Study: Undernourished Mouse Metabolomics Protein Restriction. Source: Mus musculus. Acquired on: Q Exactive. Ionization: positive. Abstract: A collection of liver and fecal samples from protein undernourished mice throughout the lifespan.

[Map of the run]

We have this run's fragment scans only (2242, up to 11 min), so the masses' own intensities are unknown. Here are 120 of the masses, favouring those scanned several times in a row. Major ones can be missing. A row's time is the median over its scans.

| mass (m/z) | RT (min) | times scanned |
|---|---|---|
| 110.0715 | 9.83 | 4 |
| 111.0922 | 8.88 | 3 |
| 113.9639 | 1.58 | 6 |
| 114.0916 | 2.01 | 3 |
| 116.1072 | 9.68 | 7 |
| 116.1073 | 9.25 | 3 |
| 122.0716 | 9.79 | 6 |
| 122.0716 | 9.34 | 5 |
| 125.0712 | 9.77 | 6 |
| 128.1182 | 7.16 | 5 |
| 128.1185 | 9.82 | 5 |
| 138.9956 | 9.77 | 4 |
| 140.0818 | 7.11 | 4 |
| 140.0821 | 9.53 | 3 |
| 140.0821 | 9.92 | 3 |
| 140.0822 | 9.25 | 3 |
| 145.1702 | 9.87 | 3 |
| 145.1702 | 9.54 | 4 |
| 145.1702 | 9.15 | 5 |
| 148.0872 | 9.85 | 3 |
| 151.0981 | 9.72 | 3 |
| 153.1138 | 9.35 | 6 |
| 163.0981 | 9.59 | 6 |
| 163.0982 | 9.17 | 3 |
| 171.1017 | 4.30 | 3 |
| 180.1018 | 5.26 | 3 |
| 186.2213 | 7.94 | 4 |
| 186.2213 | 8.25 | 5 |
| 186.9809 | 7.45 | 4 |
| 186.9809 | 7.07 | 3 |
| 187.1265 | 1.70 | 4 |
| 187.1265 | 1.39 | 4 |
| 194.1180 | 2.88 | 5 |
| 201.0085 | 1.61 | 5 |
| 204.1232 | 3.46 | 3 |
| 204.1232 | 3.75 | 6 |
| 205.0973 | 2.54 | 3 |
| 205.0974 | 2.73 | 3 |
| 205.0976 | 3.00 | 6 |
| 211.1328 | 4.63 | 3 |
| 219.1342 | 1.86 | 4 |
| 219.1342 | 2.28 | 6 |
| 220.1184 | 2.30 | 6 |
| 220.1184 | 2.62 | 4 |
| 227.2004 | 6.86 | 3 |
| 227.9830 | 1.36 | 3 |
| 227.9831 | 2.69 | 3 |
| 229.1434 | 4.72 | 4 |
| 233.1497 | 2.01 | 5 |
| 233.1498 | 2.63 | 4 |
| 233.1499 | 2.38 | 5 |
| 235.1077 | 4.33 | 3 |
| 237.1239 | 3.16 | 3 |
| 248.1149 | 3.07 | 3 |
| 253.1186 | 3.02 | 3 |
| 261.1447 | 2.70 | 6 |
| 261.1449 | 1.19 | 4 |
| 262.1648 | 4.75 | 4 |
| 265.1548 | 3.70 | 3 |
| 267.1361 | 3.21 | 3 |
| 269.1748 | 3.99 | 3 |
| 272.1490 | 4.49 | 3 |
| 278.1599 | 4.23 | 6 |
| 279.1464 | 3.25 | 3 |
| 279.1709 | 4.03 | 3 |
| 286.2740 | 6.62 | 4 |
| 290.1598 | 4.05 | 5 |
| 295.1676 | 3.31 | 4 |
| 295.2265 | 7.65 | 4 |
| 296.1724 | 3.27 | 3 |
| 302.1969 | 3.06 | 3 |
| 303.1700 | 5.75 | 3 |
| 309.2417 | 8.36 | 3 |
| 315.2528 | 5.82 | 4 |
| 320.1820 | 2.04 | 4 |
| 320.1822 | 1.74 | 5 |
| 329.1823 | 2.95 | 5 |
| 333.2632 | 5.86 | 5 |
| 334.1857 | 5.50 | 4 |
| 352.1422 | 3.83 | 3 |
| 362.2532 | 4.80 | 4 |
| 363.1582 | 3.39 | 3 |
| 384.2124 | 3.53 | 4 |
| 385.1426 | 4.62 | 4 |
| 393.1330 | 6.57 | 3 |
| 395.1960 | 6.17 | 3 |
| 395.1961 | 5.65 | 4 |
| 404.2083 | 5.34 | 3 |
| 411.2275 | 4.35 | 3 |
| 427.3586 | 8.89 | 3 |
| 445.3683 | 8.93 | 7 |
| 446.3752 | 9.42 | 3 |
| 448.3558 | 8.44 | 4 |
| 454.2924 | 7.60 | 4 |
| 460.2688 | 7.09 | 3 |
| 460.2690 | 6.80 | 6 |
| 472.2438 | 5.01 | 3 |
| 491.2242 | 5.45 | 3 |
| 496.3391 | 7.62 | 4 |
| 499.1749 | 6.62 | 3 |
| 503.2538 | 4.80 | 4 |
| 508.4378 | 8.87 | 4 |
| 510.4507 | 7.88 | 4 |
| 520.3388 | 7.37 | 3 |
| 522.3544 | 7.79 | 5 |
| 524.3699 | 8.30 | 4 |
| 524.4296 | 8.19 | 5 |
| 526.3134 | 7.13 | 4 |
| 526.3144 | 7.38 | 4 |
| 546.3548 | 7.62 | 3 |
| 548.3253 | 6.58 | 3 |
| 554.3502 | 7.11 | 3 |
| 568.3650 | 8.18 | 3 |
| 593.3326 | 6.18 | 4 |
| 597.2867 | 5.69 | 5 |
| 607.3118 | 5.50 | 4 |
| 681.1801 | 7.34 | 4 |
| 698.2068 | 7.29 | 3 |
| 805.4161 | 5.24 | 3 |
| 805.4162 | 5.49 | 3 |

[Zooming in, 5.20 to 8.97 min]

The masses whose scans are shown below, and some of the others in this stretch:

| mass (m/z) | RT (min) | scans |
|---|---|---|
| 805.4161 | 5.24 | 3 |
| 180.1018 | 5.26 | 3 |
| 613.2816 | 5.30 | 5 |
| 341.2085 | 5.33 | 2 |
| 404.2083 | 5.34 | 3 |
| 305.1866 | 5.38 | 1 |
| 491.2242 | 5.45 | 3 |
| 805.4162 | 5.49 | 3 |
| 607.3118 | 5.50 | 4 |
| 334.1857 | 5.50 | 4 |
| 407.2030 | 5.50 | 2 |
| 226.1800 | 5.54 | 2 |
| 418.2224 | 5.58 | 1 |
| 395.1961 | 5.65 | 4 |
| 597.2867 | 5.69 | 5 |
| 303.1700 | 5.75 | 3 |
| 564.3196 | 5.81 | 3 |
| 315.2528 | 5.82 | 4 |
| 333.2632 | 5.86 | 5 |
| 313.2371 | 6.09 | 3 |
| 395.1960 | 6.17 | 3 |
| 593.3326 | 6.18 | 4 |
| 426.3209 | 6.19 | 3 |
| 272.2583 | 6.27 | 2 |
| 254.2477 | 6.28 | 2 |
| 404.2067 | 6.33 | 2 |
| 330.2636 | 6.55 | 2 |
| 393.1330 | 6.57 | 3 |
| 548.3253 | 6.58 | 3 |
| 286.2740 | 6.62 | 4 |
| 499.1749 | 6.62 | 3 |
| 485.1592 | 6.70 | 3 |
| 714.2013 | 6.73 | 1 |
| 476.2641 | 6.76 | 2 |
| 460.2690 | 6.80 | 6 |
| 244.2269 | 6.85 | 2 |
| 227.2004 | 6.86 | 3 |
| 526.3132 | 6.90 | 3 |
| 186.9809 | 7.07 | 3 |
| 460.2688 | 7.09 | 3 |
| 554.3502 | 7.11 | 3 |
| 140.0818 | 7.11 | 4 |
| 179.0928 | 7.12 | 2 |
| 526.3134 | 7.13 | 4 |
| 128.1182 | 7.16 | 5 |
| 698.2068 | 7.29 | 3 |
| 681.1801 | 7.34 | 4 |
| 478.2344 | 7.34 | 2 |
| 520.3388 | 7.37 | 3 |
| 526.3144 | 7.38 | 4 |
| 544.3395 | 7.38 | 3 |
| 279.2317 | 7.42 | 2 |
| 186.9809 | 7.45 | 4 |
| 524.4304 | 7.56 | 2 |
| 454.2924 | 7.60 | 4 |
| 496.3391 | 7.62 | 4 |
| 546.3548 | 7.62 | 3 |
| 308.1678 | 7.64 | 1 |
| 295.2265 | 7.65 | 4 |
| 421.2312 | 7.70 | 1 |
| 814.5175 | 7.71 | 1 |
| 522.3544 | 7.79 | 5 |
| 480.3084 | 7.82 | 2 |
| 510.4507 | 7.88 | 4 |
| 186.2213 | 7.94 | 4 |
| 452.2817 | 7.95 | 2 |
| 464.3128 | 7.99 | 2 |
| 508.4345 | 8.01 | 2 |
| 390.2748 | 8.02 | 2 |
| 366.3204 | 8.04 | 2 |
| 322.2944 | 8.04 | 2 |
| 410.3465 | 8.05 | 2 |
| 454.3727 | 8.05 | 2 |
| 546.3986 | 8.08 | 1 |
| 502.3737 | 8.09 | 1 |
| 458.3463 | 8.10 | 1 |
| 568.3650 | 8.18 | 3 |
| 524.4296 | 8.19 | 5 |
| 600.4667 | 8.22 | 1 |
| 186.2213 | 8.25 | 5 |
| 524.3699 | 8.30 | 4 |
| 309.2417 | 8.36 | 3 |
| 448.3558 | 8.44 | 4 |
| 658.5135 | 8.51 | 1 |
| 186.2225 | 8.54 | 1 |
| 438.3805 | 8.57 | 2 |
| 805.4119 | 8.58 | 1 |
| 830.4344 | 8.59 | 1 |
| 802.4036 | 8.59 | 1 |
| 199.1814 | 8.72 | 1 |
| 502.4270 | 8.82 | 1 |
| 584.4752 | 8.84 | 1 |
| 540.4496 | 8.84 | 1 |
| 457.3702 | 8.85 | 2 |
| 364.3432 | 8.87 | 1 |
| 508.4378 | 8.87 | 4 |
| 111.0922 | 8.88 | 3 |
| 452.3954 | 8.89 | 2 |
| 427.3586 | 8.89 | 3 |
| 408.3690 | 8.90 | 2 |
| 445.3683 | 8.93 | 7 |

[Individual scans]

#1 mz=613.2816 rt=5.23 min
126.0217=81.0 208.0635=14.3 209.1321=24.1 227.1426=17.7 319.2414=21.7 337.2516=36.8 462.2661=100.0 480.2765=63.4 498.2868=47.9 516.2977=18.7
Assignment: Assigned ions: 480.2765 C22H42NO10+, 462.2661 C22H40NO9+, 126.0217 C2H8NO3S+. [M+NH4]+ of C26H45NO10S2; a weak lead is 3-Sulfocholyltaurine, CC(CCC(=O)NCCS(=O)(=O)O)C1CCC2C3C(O)CC4CC(OS(=O)(=O)O)CCC4(C)C3CC(O)C12C or something close to it. Confidence 0.52.
Structure candidates for C26H45NO10S2 [M+NH4]+, most likely first:
- 3-Sulfocholyltaurine, CC(CCC(=O)NCCS(=O)(=O)O)C1CCC2C3C(O)CC4CC(OS(=O)(=O)O)CCC4(C)C3CC(O)C12C, p=0.26
- CC(CCC(=O)NCCS(=O)(=O)O)C1CCC2C3C(OS(=O)(=O)O)CC4CC(O)CCC4(C)C3CC(O)C12C, p=0.16
- something else, p=0.58

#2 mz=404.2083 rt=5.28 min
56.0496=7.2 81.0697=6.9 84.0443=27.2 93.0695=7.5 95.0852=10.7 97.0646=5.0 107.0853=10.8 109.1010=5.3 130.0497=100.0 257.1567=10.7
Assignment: By mass alone: 130.0497 C5H8NO3+, 107.0853 C8H11+, 95.0852 C7H11+, 93.0695 C7H9+, 84.0443 C4H6NO+. Possible markers: 84.0443 (glutamate or glutamine fragment). Tentative formulas, best first: C19H34NO6S+ 0.22. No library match.

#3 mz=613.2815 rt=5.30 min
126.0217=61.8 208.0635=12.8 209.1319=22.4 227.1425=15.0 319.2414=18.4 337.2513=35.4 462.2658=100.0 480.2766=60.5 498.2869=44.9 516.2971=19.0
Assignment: Fragments: 516.2971 C26H46NO7S+, 480.2766 C22H42NO10+, 227.1425 C16H19O+, 126.0217 C2H8NO3S+. [M+NH4]+ of C26H45NO10S2; a weak lead is 3-Sulfocholyltaurine, CC(CCC(=O)NCCS(=O)(=O)O)C1CCC2C3C(O)CC4CC(OS(=O)(=O)O)CCC4(C)C3CC(O)C12C or something close to it. Confidence 0.52.
Structure candidates for C26H45NO10S2 [M+NH4]+, most likely first:
- 3-Sulfocholyltaurine, CC(CCC(=O)NCCS(=O)(=O)O)C1CCC2C3C(O)CC4CC(OS(=O)(=O)O)CCC4(C)C3CC(O)C12C, p=0.26
- CC(CCC(=O)NCCS(=O)(=O)O)C1CCC2C3C(OS(=O)(=O)O)CC4CC(O)CCC4(C)C3CC(O)C12C, p=0.16
- something else, p=0.58

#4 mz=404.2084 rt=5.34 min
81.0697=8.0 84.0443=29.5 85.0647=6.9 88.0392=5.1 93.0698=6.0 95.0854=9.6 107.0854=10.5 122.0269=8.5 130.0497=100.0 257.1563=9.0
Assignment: By mass alone: 130.0497 C5H8NO3+, 107.0854 C8H11+, 95.0854 C7H11+, 84.0443 C4H6NO+, 81.0697 C6H9+. Possible markers: 84.0443 (glutamate or glutamine fragment). Tentative formulas, best first: C19H34NO6S+ 0.22. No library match.

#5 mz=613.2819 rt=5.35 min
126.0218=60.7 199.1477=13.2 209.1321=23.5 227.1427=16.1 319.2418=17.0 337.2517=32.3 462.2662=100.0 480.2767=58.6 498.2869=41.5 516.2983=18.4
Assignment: Assigned ions: 480.2767 C22H42NO10+, 462.2662 C22H40NO9+, 126.0218 C2H8NO3S+. [M+NH4]+ of C26H45NO10S2; a weak lead is 3-Sulfocholyltaurine, CC(CCC(=O)NCCS(=O)(=O)O)C1CCC2C3C(O)CC4CC(OS(=O)(=O)O)CCC4(C)C3CC(O)C12C or something close to it. Confidence 0.52.
Structure candidates for C26H45NO10S2 [M+NH4]+, most likely first:
- 3-Sulfocholyltaurine, CC(CCC(=O)NCCS(=O)(=O)O)C1CCC2C3C(O)CC4CC(OS(=O)(=O)O)CCC4(C)C3CC(O)C12C, p=0.26
- CC(CCC(=O)NCCS(=O)(=O)O)C1CCC2C3C(OS(=O)(=O)O)CC4CC(O)CCC4(C)C3CC(O)C12C, p=0.16
- something else, p=0.58

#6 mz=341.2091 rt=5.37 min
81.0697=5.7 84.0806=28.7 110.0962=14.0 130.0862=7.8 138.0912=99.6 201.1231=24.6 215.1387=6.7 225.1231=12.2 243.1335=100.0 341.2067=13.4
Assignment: By mass alone: 110.0962 C7H12N+, 84.0806 C5H10N+, 81.0697 C6H9+. Possible markers: 84.0806 (lysine or pipecolate immonium). No formula scored well. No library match.

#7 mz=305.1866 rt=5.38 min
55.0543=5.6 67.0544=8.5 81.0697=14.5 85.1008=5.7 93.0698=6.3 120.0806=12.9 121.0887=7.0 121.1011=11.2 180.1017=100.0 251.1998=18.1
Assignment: Best ion formula, uncertain: C17H25N2O3+. Possibly formed in the source. Confidence 0.64.

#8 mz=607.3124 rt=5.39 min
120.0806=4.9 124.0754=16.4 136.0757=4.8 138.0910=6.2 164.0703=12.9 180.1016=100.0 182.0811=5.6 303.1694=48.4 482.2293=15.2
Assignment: Assigned ions: 303.1694 C17H23N2O3+, 182.0811 C9H12NO3+, 180.1016 C10H14NO2+, 164.0703 C9H10NO2+, 138.0910 C8H12NO+, 124.0754 C7H10NO+. C33H43N4O7+; most likely C33H42N4O7 as [M+H]+. No structure assigned. Confidence 0.81.

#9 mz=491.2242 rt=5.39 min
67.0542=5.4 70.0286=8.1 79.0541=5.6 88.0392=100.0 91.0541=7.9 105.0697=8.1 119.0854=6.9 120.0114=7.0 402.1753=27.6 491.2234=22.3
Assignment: C22H39N2O6S2+; most likely C22H38N2O6S2 as [M+H]+. No structure assigned. Confidence 0.75.

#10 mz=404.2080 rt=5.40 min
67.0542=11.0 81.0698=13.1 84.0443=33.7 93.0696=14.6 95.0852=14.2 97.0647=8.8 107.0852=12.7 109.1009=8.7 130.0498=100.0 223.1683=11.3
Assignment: By mass alone: 130.0498 C5H8NO3+, 95.0852 C7H11+, 93.0696 C7H9+, 84.0443 C4H6NO+, 81.0698 C6H9+. Possible markers: 84.0443 (glutamate or glutamine fragment). Tentative formulas, best first: C22H30NO6+ 0.25. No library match.

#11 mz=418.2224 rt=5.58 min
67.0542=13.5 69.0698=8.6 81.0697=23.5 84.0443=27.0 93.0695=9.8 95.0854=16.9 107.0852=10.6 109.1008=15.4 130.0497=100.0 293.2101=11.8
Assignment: Tentative formulas, best first: C23H32NO6+ 0.80. Assuming C23H32NO6+: fragment formulas: 130.0497 C5H8NO3+, 84.0443 C4H6NO+. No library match.

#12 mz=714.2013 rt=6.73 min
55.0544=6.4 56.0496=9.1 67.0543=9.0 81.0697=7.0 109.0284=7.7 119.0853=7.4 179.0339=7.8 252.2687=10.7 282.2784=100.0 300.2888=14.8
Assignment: The ion is C34H36NO16+. This scan alone may not settle the call.

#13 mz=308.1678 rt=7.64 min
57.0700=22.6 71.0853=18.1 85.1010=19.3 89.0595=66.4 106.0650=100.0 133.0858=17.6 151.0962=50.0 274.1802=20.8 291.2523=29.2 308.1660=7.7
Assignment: Mass differences fit H2S to 274.1802. By mass alone: 106.0650 C7H8N+, 89.0595 C4H9O2+, 85.1010 C6H13+, 71.0853 C5H11+, 57.0700 C4H9+. Possible markers: 89.0595 (polyethylene glycol unit). No formula scored well. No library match.

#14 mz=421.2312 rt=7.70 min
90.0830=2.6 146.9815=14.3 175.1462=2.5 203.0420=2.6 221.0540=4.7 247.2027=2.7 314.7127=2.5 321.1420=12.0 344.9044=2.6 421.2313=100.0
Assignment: Fragment formulas: 321.1420 C12H27NaO6P+, 221.0540 C6H15NaO5P+, 146.9815 C2H5NaO4P+. [M+Na]+ of C18H39O7P, probably Tri(butoxyethyl)phosphate, CCCCOCCOP(=O)(OCCOCCCC)OCCOCCCC. Confidence 0.75.
Structure candidates for C18H39O7P [M+Na]+, most likely first:
- Tri(butoxyethyl)phosphate, CCCCOCCOP(=O)(OCCOCCCC)OCCOCCCC, p=0.75
- tris[2-(2-methylpropoxy)ethyl] phosphate, CC(C)COCCOP(=O)(OCCOCC(C)C)OCCOCC(C)C, p=0.16
- something else, p=0.09

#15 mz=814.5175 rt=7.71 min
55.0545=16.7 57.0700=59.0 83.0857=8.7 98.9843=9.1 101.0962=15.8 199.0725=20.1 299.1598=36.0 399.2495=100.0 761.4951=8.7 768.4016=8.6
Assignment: Tentatively Tri(butoxyethyl)phosphate, CCCCOCCOP(=O)(OCCOCCCC)OCCOCCCC (C18H39O7P, [2M+NH4]+). Another ion of the same compound would help confirm this. Confidence 0.64.

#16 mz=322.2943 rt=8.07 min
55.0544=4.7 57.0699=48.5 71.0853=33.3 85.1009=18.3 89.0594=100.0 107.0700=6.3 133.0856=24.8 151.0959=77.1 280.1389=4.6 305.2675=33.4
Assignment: Mass differences fit NH3 to 305.2675. Fragments: 305.2675 C17H37O4+, 151.0959 C6H15O4+, 71.0853 C5H11+, 57.0699 C4H9+. [M+NH4]+ of C17H36O4; probably 2-[2-(2-undecoxyethoxy)ethoxy]ethanol, CCCCCCCCCCCOCCOCCOCCO or a near isomer. Confidence 0.72.

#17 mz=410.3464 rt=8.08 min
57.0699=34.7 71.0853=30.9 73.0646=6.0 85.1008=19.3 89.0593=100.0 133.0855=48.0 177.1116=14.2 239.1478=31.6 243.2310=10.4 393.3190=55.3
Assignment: Mass differences fit NH3 to 393.3190. Peaks explained: 393.3190 C21H45O6+, 239.1478 C10H23O6+, 71.0853 C5H11+, 57.0699 C4H9+. [M+NH4]+ of C21H44O6; a weak lead is 2-[2-[2-[2-(2-undecoxyethoxy)ethoxy]ethoxy]ethoxy]ethanol, CCCCCCCCCCCOCCOCCOCCOCCOCCO or something close to it. Confidence 0.57.

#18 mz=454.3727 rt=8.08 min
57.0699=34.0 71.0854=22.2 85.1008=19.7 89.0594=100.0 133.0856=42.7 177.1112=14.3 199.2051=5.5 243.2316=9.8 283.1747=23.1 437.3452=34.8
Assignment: Mass differences fit NH3 to 437.3452. [M+NH4]+ of C23H48O7; a weak lead is CCCCCCCCCCCOCCOCCOCCOCCOCCOCCO or something close to it. Confidence 0.67. Likely class: Organooxygen compounds.

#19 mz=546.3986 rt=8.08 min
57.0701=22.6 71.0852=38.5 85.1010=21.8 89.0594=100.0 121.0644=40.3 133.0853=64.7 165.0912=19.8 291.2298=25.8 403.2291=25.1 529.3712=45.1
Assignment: Mass differences fit NH3 to 529.3712. Tentatively CCCCCCCCCc1ccc(OCCOCCOCCOCCOCCOCCOCCO)cc1 (C29H52O8, [M+NH4]+). Confidence 0.55. Likely class: Phenol ethers.
Structure candidates for C29H52O8 [M+NH4]+, most likely first:
- CCCCCCCCCc1ccc(OCCOCCOCCOCCOCCOCCOCCO)cc1, p=0.55
- CCCCCCC(C)(C)c1ccc(OCCOCCOCCOCCOCCOCCOCCO)cc1, p=0.09
- CCC(C)CCC(CC)c1ccc(OCCOCCOCCOCCOCCOCCOCCO)cc1, p=0.04
- something else, p=0.32

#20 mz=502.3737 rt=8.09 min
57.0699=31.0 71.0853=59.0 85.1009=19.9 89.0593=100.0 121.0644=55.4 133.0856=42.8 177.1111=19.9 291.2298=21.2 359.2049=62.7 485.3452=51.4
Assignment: Mass differences fit NH3 to 485.3452. Assigned ions: 485.3452 C27H49O7+, 359.2049 C18H31O7+, 121.0644 C8H9O+, 71.0853 C5H11+. C27H52NO7+; most likely C27H48O7 as [M+NH4]+. No structure assigned. Confidence 0.96.
Structure candidates for C27H48O7 [M+NH4]+, most likely first:
- CCCCCCC(C)(C)c1ccc(OCCOCCOCCOCCOCCOCCO)cc1, p=0.21
- CCCCCCCCCc1ccc(OCCOCCOCCOCCOCCOCCO)cc1, p=0.14
- something else, p=0.65

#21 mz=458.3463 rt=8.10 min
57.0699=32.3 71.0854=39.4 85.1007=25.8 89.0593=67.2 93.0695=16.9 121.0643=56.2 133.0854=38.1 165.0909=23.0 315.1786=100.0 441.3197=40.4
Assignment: Mass differences fit NH3 to 441.3197. Assigned ions: 315.1786 C16H27O6+, 121.0643 C8H9O+. C25H48NO6+; most likely C25H44O6 as [M+NH4]+. No structure assigned. Confidence 0.97.
Structure candidates for C25H44O6 [M+NH4]+, most likely first:
- CCCCCCC(C)(C)c1ccc(OCCOCCOCCOCCOCCO)cc1, p=0.28
- CCCCCCCCCc1ccc(OCCOCCOCCOCCOCCO)cc1, p=0.14
- something else, p=0.58

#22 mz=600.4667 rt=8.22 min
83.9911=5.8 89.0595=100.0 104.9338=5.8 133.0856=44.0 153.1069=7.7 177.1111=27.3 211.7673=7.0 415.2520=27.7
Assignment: Fragment formulas: 415.2520 C18H39O10+, 177.1111 C8H17O4+, 133.0856 C6H13O3+, 89.0595 C4H9O2+. [M+NH4]+ of C30H62O10; probably Polidocanol, CCCCCCCCCCCCOCCOCCOCCOCCOCCOCCOCCOCCOCCO or a near isomer. Confidence 0.84.

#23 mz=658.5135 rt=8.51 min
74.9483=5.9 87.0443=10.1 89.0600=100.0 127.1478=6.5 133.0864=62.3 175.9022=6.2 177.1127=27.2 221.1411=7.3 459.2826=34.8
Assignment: Assigned ions: 133.0864 C6H13O3+, 89.0600 C4H9O2+. C33H72NO11+; most likely C33H68O11 as [M+NH4]+. No structure assigned. Confidence 0.78. Likely class: Organooxygen compounds.
Structure candidates for C33H68O11 [M+NH4]+, most likely first:
- C13-Alcohol-10-ethoxylate, CCCCCCCCCCCCCOCCOCCOCCOCCOCCOCCOCCOCCOCCOCCO, p=0.23
- CCCCCCCCCCCC(C)OCCOCCOCCOCCOCCOCCOCCOCCOCCOCCO, p=0.20
- CC(C)CCCCCCCCCCOCCOCCOCCOCCOCCOCCOCCOCCOCCOCCO, p=0.05
- something else, p=0.52

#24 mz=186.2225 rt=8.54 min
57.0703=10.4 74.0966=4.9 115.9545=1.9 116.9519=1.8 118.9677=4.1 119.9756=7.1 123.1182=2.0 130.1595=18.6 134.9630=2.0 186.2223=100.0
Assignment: Fragments: 130.1595 C8H20N+, 74.0966 C4H12N+, 57.0703 C4H9+. The ion is C12H28N+. Confidence 1.00. Likely class: Organonitrogen compounds.

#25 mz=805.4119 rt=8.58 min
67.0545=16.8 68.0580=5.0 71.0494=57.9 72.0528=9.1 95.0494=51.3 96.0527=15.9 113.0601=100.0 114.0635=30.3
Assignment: By mass alone: 113.0601 C6H9O2+, 95.0494 C6H7O+, 71.0494 C4H7O+, 67.0545 C5H7+. No formula scored well. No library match.

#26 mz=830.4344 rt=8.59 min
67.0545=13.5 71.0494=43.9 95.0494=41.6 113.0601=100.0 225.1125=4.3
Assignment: By mass alone: 113.0601 C6H9O2+, 95.0494 C6H7O+, 71.0494 C4H7O+, 67.0545 C5H7+. No formula scored well. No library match.

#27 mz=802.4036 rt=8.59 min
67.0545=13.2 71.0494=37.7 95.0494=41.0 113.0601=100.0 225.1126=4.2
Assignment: By mass alone: 113.0601 C6H9O2+, 95.0494 C6H7O+, 71.0494 C4H7O+, 67.0545 C5H7+. No formula scored well. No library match.

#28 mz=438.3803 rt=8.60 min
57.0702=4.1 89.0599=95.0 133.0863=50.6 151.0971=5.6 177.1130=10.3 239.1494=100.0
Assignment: Assigned ions: 239.1494 C10H23O6+, 151.0971 C6H15O4+, 57.0702 C4H9+. C23H52NO6+; most likely C23H48O6 as [M+NH4]+. No structure assigned. Confidence 0.89.
Structure candidates for C23H48O6 [M+NH4]+, most likely first:
- 2-[2-[2-[2-(2-tridecoxyethoxy)ethoxy]ethoxy]ethoxy]ethanol, CCCCCCCCCCCCCOCCOCCOCCOCCOCCO, p=0.20
- CCCCCCCCCCCC(C)OCCOCCOCCOCCOCCO (in silico), p=0.11
- something else, p=0.69

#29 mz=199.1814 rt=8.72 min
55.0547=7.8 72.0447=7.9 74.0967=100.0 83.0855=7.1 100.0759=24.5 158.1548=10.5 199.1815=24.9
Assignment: Peaks explained: 158.1548 C9H20NO+, 100.0759 C5H10NO+, 83.0855 C6H11+, 74.0967 C4H12N+, 72.0447 C3H6NO+, 55.0547 C4H7+. C11H23N2O+; most likely C11H22N2O as [M+H]+. No structure assigned. Confidence 0.96. Likely class: Organic carbonic acids and derivatives.
Structure candidates for C11H22N2O [M+H]+, most likely first:
- 3-cyclohexyl-1,1-diethylurea, CCN(CC)C(=O)NC1CCCCC1, p=0.20
- something else, p=0.80

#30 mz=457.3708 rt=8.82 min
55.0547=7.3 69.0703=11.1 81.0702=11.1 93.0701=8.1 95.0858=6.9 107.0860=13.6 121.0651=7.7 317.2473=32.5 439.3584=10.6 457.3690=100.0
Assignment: Assigned ions: 317.2473 C21H33O2+, 107.0860 C8H11+, 81.0702 C6H9+, 69.0703 C5H9+. The ion is C30H49O3+. Confidence 1.00.

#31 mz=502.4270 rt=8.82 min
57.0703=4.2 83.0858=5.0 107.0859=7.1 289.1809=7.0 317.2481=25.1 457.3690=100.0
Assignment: Peaks explained: 457.3690 C30H49O3+, 317.2481 C21H33O2+, 289.1809 C18H25O3+, 107.0859 C8H11+. The ion is C32H56NO3+. Confidence 0.92.

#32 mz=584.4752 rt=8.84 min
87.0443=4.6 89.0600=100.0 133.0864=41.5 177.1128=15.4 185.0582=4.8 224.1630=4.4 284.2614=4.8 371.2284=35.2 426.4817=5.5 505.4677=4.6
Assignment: Fragment formulas: 371.2284 C16H35O9+, 224.1630 C13H22NO2+, 177.1128 C8H17O4+, 133.0864 C6H13O3+, 89.0600 C4H9O2+, 87.0443 C4H7O2+. [M+NH4]+ of C30H62O9; a weak lead is CCCCCCCCCCCCCCOCCOCCOCCOCCOCCOCCOCCOCCO or something close to it. Confidence 0.59. Likely class: Organooxygen compounds.

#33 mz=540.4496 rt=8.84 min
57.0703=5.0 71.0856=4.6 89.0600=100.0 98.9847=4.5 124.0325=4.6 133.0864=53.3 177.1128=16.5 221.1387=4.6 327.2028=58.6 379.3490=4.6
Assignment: Assigned ions: 327.2028 C14H31O8+, 71.0856 C5H11+, 57.0703 C4H9+. [M+NH4]+ of C28H58O8; a weak lead is CCCCCCCCCCCCCCOCCOCCOCCOCCOCCOCCOCCO or something close to it. Confidence 0.61.

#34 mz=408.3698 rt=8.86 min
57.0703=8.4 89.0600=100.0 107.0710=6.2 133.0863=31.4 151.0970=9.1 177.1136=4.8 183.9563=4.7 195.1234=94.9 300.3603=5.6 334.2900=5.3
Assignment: Fragment formulas: 195.1234 C8H19O5+, 151.0970 C6H15O4+, 107.0710 C4H11O3+, 57.0703 C4H9+. [M+NH4]+ of C22H46O5; a weak lead is 2-[2-[2-(2-tetradecoxyethoxy)ethoxy]ethoxy]ethanol, CCCCCCCCCCCCCCOCCOCCOCCOCCO or something close to it. Confidence 0.63.

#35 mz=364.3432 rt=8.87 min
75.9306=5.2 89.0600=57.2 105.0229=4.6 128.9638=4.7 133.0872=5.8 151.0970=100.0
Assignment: [M+NH4]+ of C20H42O4; a weak lead is 2-[2-(2-tetradecoxyethoxy)ethoxy]ethanol, CCCCCCCCCCCCCCOCCOCCOCCO or something close to it. Confidence 0.58.

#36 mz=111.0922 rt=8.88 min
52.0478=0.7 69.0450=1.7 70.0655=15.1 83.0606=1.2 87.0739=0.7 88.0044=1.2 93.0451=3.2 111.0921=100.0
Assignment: Assigned product ions: 70.0655 C4H8N+, 69.0450 C3H5N2+. The ion is C6H11N2+. Confidence 1.00.

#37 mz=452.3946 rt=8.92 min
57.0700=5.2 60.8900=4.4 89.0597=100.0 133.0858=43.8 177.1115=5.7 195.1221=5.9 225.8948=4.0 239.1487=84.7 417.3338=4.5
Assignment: Fragment formulas: 239.1487 C10H23O6+, 195.1221 C8H19O5+, 57.0700 C4H9+. [M+NH4]+ of C24H50O6; probably CCCCCCCCCCCCCCOCCOCCOCCOCCOCCO or a near isomer. Confidence 0.74.

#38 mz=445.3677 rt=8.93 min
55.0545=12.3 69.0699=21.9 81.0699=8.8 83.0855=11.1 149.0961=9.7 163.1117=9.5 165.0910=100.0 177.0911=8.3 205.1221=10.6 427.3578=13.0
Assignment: Assigned ions: 165.0910 C10H13O2+, 69.0699 C5H9+. The ion is C29H49O3+. Confidence 1.00.

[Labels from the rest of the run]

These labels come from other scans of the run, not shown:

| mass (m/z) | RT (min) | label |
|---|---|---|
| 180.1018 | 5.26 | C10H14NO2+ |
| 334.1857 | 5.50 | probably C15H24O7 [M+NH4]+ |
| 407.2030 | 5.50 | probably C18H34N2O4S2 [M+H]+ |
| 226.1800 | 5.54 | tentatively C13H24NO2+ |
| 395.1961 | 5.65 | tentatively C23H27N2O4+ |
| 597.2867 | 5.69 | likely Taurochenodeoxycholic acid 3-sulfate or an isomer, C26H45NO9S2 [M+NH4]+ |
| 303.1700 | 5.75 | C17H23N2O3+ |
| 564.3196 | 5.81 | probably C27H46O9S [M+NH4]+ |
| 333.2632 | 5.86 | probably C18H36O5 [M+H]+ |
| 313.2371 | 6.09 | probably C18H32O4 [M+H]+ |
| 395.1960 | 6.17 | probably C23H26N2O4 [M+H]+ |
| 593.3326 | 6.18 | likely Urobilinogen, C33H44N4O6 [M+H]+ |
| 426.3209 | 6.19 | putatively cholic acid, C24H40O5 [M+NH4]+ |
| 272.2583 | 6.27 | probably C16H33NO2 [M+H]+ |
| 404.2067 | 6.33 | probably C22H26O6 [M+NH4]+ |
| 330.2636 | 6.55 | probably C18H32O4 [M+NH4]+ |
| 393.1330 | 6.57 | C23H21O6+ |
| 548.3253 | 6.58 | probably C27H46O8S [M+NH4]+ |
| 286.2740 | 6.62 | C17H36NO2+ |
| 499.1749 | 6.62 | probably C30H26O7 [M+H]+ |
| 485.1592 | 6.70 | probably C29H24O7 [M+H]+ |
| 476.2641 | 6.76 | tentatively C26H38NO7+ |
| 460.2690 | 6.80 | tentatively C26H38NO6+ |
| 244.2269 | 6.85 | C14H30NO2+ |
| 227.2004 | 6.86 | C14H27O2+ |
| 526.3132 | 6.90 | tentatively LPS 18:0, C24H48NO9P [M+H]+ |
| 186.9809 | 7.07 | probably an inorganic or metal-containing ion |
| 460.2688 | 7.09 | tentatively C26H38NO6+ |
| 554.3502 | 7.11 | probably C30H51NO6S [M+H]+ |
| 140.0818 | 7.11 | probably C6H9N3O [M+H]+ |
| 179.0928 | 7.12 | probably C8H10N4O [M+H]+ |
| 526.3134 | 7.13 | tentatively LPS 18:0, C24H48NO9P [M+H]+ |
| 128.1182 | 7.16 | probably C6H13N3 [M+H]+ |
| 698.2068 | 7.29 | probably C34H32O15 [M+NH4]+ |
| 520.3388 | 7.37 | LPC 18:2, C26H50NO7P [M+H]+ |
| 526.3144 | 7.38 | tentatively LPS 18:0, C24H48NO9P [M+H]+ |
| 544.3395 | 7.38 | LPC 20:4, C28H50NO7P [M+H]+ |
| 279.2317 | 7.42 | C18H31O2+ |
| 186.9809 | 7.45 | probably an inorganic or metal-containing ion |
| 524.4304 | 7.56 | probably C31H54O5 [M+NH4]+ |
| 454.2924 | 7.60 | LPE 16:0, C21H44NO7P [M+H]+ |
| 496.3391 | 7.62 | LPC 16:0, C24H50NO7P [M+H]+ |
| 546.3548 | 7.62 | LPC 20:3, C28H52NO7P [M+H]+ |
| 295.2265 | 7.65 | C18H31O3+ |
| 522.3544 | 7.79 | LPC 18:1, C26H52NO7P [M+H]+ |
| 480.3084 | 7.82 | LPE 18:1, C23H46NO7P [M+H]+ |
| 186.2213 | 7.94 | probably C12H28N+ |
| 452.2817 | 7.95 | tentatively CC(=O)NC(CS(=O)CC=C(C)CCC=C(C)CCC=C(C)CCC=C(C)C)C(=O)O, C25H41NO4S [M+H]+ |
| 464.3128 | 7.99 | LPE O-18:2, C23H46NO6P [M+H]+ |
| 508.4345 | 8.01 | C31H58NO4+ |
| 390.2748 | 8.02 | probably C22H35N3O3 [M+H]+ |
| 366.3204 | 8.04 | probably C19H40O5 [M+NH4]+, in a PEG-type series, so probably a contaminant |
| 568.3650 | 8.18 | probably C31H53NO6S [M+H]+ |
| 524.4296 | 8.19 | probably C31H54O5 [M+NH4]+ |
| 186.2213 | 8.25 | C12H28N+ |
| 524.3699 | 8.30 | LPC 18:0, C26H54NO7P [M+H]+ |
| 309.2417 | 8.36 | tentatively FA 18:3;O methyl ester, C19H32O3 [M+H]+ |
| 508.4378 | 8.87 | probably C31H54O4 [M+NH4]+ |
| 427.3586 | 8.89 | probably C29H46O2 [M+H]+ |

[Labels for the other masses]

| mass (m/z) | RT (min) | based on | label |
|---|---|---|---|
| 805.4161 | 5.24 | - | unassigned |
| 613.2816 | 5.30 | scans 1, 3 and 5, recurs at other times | tentatively 3-Sulfocholyltaurine or an isomer, C26H45NO10S2 [M+NH4]+ (perhaps background, or a peak's tail) |
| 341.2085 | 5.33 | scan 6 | unassigned |
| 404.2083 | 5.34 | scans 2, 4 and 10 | unassigned |
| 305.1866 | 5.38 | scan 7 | tentatively C17H25N2O3+ |
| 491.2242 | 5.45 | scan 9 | probably C22H38N2O6S2 [M+H]+ |
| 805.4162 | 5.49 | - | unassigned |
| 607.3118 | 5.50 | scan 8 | probably C33H42N4O7 [M+H]+ |
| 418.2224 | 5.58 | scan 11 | unassigned |
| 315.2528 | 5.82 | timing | probably [M+H-H2O]+ of the molecule that gives 333.2632 (C18H36O5) |
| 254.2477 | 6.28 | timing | probably [M+H-H2O]+ of the molecule that gives 272.2583 (C16H33NO2) |
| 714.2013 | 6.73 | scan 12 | probably C34H36NO16+ |
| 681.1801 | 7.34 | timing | probably [M+H]+ of the molecule that gives 698.2068 (C34H32O15) |
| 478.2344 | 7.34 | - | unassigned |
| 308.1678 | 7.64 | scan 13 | unassigned |
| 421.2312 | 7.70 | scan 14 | likely Tri(butoxyethyl)phosphate, C18H39O7P [M+Na]+, usually a lab contaminant |
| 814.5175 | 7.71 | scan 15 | tentatively Tri(butoxyethyl)phosphate, C18H39O7P [2M+NH4]+, usually a lab contaminant |
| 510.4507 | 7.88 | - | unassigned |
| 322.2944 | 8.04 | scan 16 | likely 2-[2-(2-undecoxyethoxy)ethoxy]ethanol or an isomer, C17H36O4 [M+NH4]+, usually a lab contaminant |
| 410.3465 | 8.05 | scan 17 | tentatively 2-[2-[2-[2-(2-undecoxyethoxy)ethoxy]ethoxy]ethoxy]ethanol or an isomer, C21H44O6 [M+NH4]+, usually a lab contaminant |
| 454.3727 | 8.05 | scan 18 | tentatively CCCCCCCCCCCOCCOCCOCCOCCOCCOCCO or an isomer, C23H48O7 [M+NH4]+, usually a lab contaminant |
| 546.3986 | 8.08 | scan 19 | tentatively CCCCCCCCCc1ccc(OCCOCCOCCOCCOCCOCCOCCO)cc1, C29H52O8 [M+NH4]+, usually a lab contaminant |
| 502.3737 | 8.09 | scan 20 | probably C27H48O7 [M+NH4]+ |
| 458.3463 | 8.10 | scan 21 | probably C25H44O6 [M+NH4]+ |
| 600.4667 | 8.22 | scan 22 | likely Polidocanol or an isomer, C30H62O10 [M+NH4]+, usually a lab contaminant |
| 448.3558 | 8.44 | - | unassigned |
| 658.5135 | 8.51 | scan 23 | probably C33H68O11 [M+NH4]+ |
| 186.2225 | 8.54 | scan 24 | C12H28N+ |
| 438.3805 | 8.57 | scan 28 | probably C23H48O6 [M+NH4]+, in a PEG-type series, so probably a contaminant |
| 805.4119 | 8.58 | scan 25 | unassigned |
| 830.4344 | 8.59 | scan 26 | unassigned |
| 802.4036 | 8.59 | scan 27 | unassigned |
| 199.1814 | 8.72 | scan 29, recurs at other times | probably C11H22N2O [M+H]+ (perhaps background, or a peak's tail) |
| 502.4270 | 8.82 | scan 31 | C32H56NO3+ |
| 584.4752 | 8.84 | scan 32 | tentatively CCCCCCCCCCCCCCOCCOCCOCCOCCOCCOCCOCCOCCO or an isomer, C30H62O9 [M+NH4]+, usually a lab contaminant |
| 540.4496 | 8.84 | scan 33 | tentatively CCCCCCCCCCCCCCOCCOCCOCCOCCOCCOCCOCCO or an isomer, C28H58O8 [M+NH4]+, usually a lab contaminant |
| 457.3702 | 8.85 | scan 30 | C30H49O3+ |
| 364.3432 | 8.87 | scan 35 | tentatively 2-[2-(2-tetradecoxyethoxy)ethoxy]ethanol or an isomer, C20H42O4 [M+NH4]+, usually a lab contaminant |
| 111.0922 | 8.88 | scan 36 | C6H11N2+ |
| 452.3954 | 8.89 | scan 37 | likely CCCCCCCCCCCCCCOCCOCCOCCOCCOCCO or an isomer, C24H50O6 [M+NH4]+, usually a lab contaminant |
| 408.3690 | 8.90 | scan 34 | tentatively 2-[2-[2-(2-tetradecoxyethoxy)ethoxy]ethoxy]ethanol or an isomer, C22H46O5 [M+NH4]+, usually a lab contaminant |
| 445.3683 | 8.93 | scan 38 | C29H49O3+ |

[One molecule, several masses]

- At 5.86 min, 2 masses probably come from one molecule, C18H36O5: 333.2632 [M+H]+ and 315.2528 [M+H-H2O]+.
- At 6.27 min, 2 masses probably come from one molecule, C16H33NO2: 272.2583 [M+H]+ and 254.2477 [M+H-H2O]+.
- At 7.29 min, 2 masses probably come from one molecule, C34H32O15: 698.2068 [M+NH4]+ and 681.1801 [M+H]+.